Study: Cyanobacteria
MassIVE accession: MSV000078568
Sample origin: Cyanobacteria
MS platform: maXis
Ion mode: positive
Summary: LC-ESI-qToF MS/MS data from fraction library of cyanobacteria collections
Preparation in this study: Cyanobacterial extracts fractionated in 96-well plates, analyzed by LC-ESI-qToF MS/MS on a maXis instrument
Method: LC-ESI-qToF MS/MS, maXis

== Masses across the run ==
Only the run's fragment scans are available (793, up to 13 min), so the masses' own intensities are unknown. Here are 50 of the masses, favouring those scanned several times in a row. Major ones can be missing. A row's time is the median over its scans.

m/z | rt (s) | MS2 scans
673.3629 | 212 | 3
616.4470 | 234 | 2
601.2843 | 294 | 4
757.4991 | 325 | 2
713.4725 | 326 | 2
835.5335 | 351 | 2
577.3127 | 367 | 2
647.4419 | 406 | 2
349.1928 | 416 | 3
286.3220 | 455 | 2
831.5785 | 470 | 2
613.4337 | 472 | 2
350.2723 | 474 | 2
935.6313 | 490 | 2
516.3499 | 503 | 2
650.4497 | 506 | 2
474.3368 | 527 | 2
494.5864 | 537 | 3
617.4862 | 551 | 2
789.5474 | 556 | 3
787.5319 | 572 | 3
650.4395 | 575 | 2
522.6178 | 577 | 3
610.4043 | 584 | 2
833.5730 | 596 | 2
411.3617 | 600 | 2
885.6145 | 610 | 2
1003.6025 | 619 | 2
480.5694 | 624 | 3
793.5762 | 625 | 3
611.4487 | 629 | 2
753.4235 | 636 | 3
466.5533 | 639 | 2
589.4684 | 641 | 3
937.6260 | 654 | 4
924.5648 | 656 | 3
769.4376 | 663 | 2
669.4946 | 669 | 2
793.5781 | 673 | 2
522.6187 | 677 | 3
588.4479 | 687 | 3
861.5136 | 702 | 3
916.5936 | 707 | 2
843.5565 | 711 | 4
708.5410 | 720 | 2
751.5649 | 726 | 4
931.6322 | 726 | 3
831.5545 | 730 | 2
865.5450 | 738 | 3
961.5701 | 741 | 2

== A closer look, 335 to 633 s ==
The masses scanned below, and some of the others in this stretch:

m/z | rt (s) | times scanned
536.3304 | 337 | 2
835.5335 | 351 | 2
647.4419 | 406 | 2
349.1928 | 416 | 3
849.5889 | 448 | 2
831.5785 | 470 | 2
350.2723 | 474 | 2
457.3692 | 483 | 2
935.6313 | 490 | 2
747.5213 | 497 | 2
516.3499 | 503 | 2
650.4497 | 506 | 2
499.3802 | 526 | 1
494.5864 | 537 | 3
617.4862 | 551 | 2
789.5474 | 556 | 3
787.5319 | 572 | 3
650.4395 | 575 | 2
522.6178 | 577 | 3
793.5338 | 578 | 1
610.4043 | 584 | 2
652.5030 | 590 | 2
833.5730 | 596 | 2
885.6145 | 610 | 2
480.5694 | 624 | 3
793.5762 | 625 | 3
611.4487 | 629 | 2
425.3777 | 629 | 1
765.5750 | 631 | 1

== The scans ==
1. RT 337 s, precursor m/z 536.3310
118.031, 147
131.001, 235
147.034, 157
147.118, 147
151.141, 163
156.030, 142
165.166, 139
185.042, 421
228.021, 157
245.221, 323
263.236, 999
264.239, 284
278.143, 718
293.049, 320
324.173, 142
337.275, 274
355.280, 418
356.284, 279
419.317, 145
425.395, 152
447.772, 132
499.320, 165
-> Ion formula probably C28H46N3O7+. A better scan would help confirm this.
Fragment ions:
  m/z 147.118 C11H15+
  m/z 156.030 C6H6NO4+
  m/z 185.042 C3H9N2O7+
  m/z 245.221 C13H29N2O2+
  m/z 324.173 C12H26N3O7+
  m/z 337.275 C21H37O3+ loss of C7H9N3O4
  m/z 355.280 C21H39O4+ loss of C7H7N3O3
  m/z 419.317 C26H43O4+ loss of C2H3N3O3

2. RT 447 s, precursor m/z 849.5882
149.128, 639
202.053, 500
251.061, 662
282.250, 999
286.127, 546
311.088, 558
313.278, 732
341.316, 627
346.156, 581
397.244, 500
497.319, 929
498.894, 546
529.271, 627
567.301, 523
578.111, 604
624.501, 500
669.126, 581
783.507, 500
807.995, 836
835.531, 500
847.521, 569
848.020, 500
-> Ion formula probably C45H86O12P+.

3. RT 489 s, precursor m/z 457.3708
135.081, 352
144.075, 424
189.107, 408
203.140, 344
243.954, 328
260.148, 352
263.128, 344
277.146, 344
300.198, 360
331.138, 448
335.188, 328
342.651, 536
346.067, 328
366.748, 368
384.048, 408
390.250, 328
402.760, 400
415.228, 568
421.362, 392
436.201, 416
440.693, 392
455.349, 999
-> Ion formula probably C30H49O3+. A better scan would help confirm this.

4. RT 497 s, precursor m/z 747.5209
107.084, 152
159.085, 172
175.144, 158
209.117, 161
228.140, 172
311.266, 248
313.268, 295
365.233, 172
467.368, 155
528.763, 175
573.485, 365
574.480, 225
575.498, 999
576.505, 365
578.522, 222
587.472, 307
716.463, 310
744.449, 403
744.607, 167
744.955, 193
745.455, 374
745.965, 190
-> Ion formula probably C40H76O10P+.
Fragment ions:
  m/z 107.084 C8H11+
  m/z 209.117 C12H17O3+
  m/z 365.233 C21H33O5+
  m/z 587.472 C37H63O5+

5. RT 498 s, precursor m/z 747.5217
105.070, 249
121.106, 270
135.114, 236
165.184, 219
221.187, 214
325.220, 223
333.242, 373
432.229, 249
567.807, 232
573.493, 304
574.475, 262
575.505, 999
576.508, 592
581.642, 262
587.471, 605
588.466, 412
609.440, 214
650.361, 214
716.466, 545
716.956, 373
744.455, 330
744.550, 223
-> Ion formula probably C40H76O10P+.

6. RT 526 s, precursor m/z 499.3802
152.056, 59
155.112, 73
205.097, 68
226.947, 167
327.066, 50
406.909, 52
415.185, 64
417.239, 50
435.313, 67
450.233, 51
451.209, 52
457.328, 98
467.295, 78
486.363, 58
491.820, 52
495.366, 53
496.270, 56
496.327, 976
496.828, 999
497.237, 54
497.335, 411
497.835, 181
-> Ion formula probably C32H51O4+. Another ion of the same compound would help confirm this. Much of the strong signal is not assigned to this ion.

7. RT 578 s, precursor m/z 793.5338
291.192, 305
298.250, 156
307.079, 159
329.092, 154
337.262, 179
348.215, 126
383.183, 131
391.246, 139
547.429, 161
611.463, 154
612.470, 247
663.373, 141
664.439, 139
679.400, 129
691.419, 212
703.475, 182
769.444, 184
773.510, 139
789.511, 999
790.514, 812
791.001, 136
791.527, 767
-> Ion formula probably C39H78NaO14+. Another ion of the same compound would help confirm this.

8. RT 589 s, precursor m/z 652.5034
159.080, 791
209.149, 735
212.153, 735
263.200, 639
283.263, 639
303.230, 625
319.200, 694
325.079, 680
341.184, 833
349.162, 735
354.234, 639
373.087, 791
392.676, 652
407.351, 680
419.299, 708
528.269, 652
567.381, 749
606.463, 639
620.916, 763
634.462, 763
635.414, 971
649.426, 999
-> Ion formula probably C34H70NO10+. A better scan would help confirm this.

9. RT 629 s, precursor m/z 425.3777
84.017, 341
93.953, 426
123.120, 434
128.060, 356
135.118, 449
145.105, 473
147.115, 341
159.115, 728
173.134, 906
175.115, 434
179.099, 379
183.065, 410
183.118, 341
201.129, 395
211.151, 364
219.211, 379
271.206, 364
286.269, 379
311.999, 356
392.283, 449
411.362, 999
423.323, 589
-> Ion formula probably C30H49O+.

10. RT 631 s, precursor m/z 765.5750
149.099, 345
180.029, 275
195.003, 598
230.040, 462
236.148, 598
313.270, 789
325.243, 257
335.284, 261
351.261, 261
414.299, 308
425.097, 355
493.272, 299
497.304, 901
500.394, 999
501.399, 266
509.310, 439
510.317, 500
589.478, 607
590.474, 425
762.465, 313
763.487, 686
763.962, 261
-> Tentatively the lipid PS O-34:1 (C40H78NO9P, [M+NH4]+).
Fragment ions:
  m/z 180.029 C8H6NO4+
  m/z 230.040 C5H13NO7P+
  m/z 236.148 C10H22NO5+
  m/z 313.270 C19H37O3+
  m/z 500.394 C28H54NO6+
  m/z 510.317 C24H49NO8P+

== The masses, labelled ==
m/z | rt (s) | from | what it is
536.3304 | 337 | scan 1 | tentatively C28H46N3O7+
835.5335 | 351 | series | likely an ethoxylated polymer, in a series 44.026 Da apart in neutral mass
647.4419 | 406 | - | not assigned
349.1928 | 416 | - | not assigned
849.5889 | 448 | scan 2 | tentatively C45H86O12P+
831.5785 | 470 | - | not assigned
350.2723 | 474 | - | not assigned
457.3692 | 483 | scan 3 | tentatively C30H49O3+, in a PEG-type series, so probably a contaminant
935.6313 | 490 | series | likely an ethoxylated polymer, in a series 44.026 Da apart in neutral mass
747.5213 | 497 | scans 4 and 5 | tentatively C40H76O10P+
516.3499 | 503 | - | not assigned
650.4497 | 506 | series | likely an ethoxylated polymer, in a series 44.026 Da apart in neutral mass
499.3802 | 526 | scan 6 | tentatively C32H51O4+ (the spectrum may be mixed)
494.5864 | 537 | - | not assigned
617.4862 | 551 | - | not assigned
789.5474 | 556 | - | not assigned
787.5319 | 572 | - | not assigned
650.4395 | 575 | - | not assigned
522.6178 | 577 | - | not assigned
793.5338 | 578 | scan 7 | tentatively C39H78NaO14+
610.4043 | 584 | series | likely an ethoxylated polymer, in a series 44.026 Da apart in neutral mass
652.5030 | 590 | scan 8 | tentatively C34H70NO10+
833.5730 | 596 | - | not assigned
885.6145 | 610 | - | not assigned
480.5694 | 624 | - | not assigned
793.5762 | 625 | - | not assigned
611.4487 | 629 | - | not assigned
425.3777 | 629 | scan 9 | tentatively C30H49O+
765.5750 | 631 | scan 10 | tentatively PS O-34:1, C40H78NO9P [M+NH4]+